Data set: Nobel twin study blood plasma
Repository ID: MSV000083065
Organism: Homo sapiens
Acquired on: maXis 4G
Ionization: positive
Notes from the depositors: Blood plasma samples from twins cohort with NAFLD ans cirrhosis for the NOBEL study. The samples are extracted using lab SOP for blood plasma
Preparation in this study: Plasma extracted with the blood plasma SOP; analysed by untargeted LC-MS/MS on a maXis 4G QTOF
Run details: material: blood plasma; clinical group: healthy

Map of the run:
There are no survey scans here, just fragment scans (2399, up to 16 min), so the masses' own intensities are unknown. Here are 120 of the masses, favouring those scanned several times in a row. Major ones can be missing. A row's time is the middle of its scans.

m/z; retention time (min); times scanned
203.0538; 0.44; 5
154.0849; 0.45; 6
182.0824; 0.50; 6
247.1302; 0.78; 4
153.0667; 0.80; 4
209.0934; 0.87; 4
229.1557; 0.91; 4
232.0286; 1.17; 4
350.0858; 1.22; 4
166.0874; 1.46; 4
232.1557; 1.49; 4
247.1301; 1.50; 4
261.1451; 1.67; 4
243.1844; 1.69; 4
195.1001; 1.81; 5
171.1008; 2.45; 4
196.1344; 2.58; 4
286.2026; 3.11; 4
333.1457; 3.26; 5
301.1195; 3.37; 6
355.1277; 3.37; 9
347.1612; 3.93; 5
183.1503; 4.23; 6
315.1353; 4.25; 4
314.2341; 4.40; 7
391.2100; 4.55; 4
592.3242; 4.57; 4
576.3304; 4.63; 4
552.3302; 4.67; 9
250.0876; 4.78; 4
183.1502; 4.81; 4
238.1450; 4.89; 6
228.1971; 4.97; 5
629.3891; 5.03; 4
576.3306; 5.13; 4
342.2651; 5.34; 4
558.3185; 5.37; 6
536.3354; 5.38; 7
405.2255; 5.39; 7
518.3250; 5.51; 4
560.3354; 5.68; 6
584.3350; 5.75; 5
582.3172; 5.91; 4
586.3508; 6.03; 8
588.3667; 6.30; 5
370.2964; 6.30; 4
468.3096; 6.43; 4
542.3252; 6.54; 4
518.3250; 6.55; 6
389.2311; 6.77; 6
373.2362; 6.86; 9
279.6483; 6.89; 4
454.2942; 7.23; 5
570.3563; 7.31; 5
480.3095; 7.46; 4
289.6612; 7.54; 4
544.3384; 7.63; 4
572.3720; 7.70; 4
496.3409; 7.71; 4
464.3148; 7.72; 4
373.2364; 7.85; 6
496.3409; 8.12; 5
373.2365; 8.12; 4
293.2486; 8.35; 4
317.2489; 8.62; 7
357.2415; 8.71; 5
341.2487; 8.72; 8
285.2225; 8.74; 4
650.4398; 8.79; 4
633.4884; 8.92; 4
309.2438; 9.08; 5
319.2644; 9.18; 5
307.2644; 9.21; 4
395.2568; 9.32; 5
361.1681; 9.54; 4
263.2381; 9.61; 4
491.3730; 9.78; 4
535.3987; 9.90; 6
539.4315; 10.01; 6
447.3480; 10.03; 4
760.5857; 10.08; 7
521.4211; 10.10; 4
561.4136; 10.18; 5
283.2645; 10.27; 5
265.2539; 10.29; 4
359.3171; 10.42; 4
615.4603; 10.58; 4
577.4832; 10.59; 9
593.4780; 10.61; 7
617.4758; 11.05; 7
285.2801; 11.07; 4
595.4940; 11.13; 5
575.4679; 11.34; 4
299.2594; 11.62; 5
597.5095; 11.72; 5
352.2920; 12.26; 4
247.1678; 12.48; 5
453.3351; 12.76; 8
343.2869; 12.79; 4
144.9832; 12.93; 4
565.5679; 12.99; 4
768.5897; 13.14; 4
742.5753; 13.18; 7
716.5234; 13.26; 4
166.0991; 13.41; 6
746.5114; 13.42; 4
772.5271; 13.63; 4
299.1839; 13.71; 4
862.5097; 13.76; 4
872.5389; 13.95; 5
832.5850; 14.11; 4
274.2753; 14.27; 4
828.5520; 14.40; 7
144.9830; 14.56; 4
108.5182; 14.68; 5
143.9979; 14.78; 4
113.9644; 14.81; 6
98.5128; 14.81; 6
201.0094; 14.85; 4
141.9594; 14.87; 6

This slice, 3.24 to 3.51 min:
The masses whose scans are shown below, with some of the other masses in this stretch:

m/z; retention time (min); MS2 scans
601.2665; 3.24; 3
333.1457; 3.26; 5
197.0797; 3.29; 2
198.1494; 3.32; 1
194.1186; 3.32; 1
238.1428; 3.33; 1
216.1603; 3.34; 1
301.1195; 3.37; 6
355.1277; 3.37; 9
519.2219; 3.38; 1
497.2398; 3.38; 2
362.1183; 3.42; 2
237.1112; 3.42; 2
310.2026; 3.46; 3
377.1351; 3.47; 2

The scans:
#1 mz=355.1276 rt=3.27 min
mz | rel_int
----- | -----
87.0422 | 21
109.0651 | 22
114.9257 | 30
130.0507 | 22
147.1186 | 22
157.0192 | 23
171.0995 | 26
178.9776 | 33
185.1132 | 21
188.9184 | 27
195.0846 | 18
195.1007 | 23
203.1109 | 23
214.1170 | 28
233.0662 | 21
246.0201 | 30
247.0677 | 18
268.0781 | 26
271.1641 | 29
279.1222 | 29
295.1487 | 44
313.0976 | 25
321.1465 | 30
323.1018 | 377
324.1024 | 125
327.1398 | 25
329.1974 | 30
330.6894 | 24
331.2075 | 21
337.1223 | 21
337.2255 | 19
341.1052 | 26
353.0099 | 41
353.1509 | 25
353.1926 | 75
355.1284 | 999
Ion C17H20N2NaO5+, likely [M+Na]+ of C17H20N2O5; structure open. This ion alone may not settle the call. (p = 0.73).
Fragment ions: 109.0651 = C7H9O+; 130.0507 = C5H8NO3+; 147.1186 = C11H15+; 195.1007 = C9H16NaO3+; 323.1018 = C16H16N2NaO4+ (loss of CH4O); 355.1284 = C17H20N2NaO5+ precursor

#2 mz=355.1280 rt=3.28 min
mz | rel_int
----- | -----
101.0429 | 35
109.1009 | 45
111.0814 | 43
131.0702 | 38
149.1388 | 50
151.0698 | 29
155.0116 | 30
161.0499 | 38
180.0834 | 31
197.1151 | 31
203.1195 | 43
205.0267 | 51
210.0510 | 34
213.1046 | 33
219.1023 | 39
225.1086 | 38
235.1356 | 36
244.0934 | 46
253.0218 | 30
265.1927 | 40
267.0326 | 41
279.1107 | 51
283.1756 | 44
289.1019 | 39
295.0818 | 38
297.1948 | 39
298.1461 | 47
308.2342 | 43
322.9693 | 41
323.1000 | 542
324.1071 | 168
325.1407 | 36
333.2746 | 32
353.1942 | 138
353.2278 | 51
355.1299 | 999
Ion C17H20N2NaO5+, likely [M+Na]+ of C17H20N2O5; structure open. This ion alone may not settle the call. (p = 0.72).
Fragment ions: 109.1009 = C8H13+; 111.0814 = C7H11O+; 131.0702 = C6H11O3+; 203.1195 = C12H15N2O+; 213.1046 = C13H13N2O+; 219.1023 = C13H15O3+; 235.1356 = C14H19O3+; 253.0218 = C11H6N2NaO4+; 279.1107 = C15H16N2NaO2+ (loss of C2H4O3); 323.1000 = C16H16N2NaO4+ (loss of CH4O); 355.1299 = C17H20N2NaO5+ precursor

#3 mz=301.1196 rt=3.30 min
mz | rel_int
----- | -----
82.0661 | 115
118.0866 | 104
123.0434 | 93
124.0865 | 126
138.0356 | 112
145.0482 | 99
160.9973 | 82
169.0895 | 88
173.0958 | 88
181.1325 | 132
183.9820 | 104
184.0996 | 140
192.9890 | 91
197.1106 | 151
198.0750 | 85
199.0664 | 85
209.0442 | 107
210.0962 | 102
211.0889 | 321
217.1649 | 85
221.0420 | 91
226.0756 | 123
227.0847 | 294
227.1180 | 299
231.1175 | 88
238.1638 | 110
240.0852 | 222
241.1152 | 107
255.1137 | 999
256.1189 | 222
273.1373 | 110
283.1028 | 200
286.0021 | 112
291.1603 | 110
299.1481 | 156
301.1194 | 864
Ion C16H17N2O4+, likely [M+H]+ of C16H16N2O4; structure open.

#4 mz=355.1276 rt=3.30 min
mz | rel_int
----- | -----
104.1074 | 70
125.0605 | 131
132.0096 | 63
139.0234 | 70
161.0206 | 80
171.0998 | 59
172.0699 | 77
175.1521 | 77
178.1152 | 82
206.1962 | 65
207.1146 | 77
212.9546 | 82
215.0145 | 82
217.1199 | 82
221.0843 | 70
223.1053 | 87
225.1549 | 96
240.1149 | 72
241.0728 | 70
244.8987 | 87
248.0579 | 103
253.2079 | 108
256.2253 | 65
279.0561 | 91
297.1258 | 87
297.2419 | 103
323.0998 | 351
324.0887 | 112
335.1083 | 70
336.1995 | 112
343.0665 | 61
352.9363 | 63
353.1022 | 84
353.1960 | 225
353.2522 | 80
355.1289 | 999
Tentative composition C17H20N2NaO5+. This scan alone may not settle the call.

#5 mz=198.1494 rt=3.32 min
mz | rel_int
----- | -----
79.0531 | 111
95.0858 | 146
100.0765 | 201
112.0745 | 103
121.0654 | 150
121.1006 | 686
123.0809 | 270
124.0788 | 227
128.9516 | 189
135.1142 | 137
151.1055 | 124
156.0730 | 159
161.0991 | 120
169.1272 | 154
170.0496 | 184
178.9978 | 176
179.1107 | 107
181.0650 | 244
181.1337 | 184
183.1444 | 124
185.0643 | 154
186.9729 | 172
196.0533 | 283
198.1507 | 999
Ion C11H20NO2+, likely [M+H]+ of C11H19NO2; structure open.

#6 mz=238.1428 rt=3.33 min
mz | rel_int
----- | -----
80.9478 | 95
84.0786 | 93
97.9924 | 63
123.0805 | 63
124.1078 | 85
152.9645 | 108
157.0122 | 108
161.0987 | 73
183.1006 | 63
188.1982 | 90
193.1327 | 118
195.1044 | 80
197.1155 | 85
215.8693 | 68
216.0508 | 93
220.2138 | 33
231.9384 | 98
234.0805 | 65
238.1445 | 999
Ion formula C11H21NNaO3+; adduct and structure open. This ion alone may not settle the call.

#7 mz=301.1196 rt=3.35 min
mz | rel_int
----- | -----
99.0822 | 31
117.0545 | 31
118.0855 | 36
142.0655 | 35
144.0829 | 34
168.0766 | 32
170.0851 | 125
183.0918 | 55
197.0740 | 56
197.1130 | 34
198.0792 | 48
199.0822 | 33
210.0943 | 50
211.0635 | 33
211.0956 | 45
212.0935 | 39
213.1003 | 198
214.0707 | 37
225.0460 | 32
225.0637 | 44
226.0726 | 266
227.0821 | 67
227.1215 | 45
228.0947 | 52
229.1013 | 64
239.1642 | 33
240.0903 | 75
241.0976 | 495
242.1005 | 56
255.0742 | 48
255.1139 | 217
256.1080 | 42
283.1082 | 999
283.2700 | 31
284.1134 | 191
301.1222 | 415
Ion C16H17N2O4+, likely [M+H]+ of C16H16N2O4; structure open. (p = 0.86).
Fragment ions: 170.0851 = C11H10N2+•; 183.0918 = C12H11N2+; 227.0821 = C13H11N2O2+ (loss of C3H6O2); 241.0976 = C14H13N2O2+ (loss of C2H4O2); 255.1139 = C15H15N2O2+ (loss of CH2O2); 283.1082 = C16H15N2O3+ (loss of H2O); 301.1222 = C16H17N2O4+ precursor

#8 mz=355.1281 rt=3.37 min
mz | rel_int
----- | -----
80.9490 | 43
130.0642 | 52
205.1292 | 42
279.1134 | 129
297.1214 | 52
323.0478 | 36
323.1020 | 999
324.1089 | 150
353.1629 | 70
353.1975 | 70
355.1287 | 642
Ion C17H20N2NaO5+, likely [M+Na]+ of C17H20N2O5; structure open. This ion alone may not settle the call. (p = 0.90).
Fragment ions: 130.0642 = C7H9NNa+; 297.1214 = C15H18N2NaO3+ (loss of C2H2O2); 323.1020 = C16H16N2NaO4+ (loss of CH4O); 324.1089 = C16H17N2NaO4+•; 355.1287 = C17H20N2NaO5+ precursor

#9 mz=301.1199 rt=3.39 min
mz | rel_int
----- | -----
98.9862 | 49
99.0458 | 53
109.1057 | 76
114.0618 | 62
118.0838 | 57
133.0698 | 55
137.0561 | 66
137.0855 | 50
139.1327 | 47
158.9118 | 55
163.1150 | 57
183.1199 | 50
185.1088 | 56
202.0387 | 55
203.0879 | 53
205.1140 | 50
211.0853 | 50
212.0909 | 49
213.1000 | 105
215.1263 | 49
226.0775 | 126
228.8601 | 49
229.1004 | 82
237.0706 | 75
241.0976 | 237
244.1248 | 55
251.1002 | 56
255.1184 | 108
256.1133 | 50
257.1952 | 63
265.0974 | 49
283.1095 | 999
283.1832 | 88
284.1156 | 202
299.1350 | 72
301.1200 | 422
Ion C16H17N2O4+, likely [M+H]+ of C16H16N2O4; structure open. (p = 0.79).
Fragment ions: 99.0458 = C5H7O2+; 137.0561 = C3H9N2O4+; 185.1088 = C12H13N2+; 241.0976 = C14H13N2O2+ (loss of C2H4O2); 265.0974 = C16H13N2O2+ (loss of 2 H2O); 283.1095 = C16H15N2O3+ (loss of H2O); 301.1200 = C16H17N2O4+ precursor

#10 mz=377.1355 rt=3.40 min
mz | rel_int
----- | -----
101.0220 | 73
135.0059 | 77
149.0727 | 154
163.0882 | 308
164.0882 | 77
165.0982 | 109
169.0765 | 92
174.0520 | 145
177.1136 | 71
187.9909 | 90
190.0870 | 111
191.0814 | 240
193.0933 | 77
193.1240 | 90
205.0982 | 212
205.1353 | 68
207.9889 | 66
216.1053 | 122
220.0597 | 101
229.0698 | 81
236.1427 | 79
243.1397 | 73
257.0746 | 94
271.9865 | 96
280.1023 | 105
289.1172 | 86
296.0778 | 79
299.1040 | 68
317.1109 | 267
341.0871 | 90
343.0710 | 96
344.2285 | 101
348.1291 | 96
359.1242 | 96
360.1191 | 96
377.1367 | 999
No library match. Tentative formulas, best first: C19H22FN2O3S+, score 0.58. The first would be C19H21FN2O3S as [M+H]+. Assuming C19H22FN2O3S+: fragments: 359.1242 C19H20FN2O2S+, 299.1040 C17H16FN2S+, 280.1023 C14H18NO3S+, 220.0597 C12H11FNS+, 191.0814 C10H11N2O2+, 169.0765 C11H9N2+, 164.0882 C10H11FN+. Neutral losses: H2O to 359.1242.

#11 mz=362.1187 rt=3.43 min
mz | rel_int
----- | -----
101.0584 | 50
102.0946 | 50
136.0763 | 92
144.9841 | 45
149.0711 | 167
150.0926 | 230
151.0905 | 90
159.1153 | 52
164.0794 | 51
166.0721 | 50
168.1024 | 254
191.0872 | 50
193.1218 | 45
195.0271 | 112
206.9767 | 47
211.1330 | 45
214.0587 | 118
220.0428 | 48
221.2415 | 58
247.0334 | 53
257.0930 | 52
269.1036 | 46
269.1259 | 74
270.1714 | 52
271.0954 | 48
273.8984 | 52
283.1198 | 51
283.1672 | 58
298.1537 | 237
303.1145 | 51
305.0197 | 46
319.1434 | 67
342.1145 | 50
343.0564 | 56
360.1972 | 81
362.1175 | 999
Tentatively Omeprazole sulfone, COc1ccc2nc(S(=O)(=O)Cc3ncc(C)c(OC)c3C)[nH]c2c1 (C17H19N3O4S, [M+H]+). (p = 0.58). Likely class: Benzimidazoles.
Candidates for C17H19N3O4S [M+H]+, with the chance of each: Omeprazole sulfone, COc1ccc2nc(S(=O)(=O)Cc3ncc(C)c(OC)c3C)[nH]c2c1 (0.58); COc1ccc2nc([S+]([O-])Cc3c(C)c(OC)c(C)c[n+]3[O-])[nH]c2c1 (0.07); COc1c(C)cnc(CS(=O)(=O)c2nc3ccccc3n2OC)c1C (0.04); none of these (0.31)
Fragment ions: 136.0763 = C8H10NO+; 144.9841 = C4H3NO3S+•; 149.0711 = C8H9N2O+; 150.0926 = C9H12NO+; 168.1024 = C9H14NO2+; 193.1218 = C10H15N3O+•; 195.0271 = C13H7S+; 214.0587 = C12H10N2S+•; 220.0428 = C11H10NO2S+; 257.0930 = C14H13N2O3+; 271.0954 = C14H13N3O3+•; 283.1198 = C17H17NO3+•; 362.1175 = C17H20N3O4S+ precursor

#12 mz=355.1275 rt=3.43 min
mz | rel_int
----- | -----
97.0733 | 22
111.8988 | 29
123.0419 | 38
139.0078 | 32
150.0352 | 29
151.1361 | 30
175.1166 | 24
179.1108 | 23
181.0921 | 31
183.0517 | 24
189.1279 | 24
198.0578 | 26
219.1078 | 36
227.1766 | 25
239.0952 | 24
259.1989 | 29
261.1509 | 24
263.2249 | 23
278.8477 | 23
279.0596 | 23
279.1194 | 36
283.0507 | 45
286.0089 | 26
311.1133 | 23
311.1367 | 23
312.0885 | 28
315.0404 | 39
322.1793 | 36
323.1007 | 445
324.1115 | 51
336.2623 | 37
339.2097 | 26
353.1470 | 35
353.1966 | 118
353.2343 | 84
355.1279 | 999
Tentative composition C17H20N2NaO5+. This scan alone may not settle the call. (p = 0.75).
Fragment ions: 97.0733 = C3H10N2Na+; 189.1279 = C13H17O+; 311.1367 = C16H20N2NaO3+ (loss of CO2); 323.1007 = C16H16N2NaO4+ (loss of CH4O); 324.1115 = C16H17N2NaO4+•; 355.1279 = C17H20N2NaO5+ precursor

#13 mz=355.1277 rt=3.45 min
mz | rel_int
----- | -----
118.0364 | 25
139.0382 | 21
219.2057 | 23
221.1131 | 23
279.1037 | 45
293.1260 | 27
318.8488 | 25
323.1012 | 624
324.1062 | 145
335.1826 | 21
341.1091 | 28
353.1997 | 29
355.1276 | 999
Ion C17H20N2NaO5+, likely [M+Na]+ of C17H20N2O5; structure open. This ion alone may not settle the call. (p = 0.87).
Fragment ions: 293.1260 = C16H18N2NaO2+ (loss of CH2O3); 323.1012 = C16H16N2NaO4+ (loss of CH4O); 355.1276 = C17H20N2NaO5+ precursor

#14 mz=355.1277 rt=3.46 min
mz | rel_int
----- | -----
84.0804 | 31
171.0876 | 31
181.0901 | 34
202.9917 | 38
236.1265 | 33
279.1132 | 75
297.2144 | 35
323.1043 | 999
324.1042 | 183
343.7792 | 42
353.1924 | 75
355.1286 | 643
Ion C17H20N2NaO5+, likely [M+Na]+ of C17H20N2O5; structure open. This ion alone may not settle the call. (p = 0.82).
Fragment ions: 323.1043 = C16H16N2NaO4+ (loss of CH4O); 355.1286 = C17H20N2NaO5+ precursor

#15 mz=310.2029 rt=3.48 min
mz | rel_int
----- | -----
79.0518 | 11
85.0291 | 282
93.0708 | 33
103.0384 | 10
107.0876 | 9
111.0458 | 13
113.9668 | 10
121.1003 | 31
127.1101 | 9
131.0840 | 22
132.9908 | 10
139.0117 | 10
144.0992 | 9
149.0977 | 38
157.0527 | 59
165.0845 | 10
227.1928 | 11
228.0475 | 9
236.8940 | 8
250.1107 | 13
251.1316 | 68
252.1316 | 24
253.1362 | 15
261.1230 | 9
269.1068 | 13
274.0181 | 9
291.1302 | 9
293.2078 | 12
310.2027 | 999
Ion C17H28NO4+, likely [M+H]+ of C17H27NO4; structure open. (p = 0.83). Likely class: Fatty Acyls.
Fragment ions: 85.0291 = C4H5O2+; 93.0708 = C7H9+; 111.0458 = C6H7O2+; 149.0977 = C10H13O+; 157.0527 = C10H7NO+•; 310.2027 = C17H28NO4+ precursor

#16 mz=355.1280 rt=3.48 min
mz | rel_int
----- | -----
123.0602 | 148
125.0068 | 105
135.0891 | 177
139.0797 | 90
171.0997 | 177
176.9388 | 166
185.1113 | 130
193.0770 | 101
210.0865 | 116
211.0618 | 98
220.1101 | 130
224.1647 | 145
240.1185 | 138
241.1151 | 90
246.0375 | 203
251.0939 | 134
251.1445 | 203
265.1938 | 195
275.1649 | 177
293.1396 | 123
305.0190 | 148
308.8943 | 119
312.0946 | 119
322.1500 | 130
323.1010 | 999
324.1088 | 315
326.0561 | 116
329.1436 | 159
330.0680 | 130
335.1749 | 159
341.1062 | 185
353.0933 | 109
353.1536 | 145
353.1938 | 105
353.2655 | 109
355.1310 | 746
Tentative composition C17H20N2NaO5+. This scan alone may not settle the call.

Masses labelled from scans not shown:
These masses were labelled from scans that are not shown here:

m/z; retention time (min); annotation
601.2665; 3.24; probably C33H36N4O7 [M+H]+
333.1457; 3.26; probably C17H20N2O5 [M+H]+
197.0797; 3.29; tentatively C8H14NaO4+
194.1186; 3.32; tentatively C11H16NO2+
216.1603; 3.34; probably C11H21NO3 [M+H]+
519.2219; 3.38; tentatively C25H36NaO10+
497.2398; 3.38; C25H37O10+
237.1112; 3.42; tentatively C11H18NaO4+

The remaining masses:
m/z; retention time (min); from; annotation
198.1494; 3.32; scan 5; probably C11H19NO2 [M+H]+
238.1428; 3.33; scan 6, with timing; probably [M+Na]+ of the molecule that gives 216.1603 (C11H21NO3)
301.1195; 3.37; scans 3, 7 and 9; probably C16H16N2O4 [M+H]+
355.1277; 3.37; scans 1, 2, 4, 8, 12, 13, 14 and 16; probably C17H20N2O5 [M+Na]+
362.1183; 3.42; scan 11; tentatively Omeprazole sulfone, C17H19N3O4S [M+H]+
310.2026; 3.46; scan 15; probably C17H27NO4 [M+H]+
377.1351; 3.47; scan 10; unassigned

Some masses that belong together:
- At 3.34 min, 2 masses probably come from one molecule, C11H21NO3: 216.1603 [M+H]+ and 238.1428 [M+Na]+.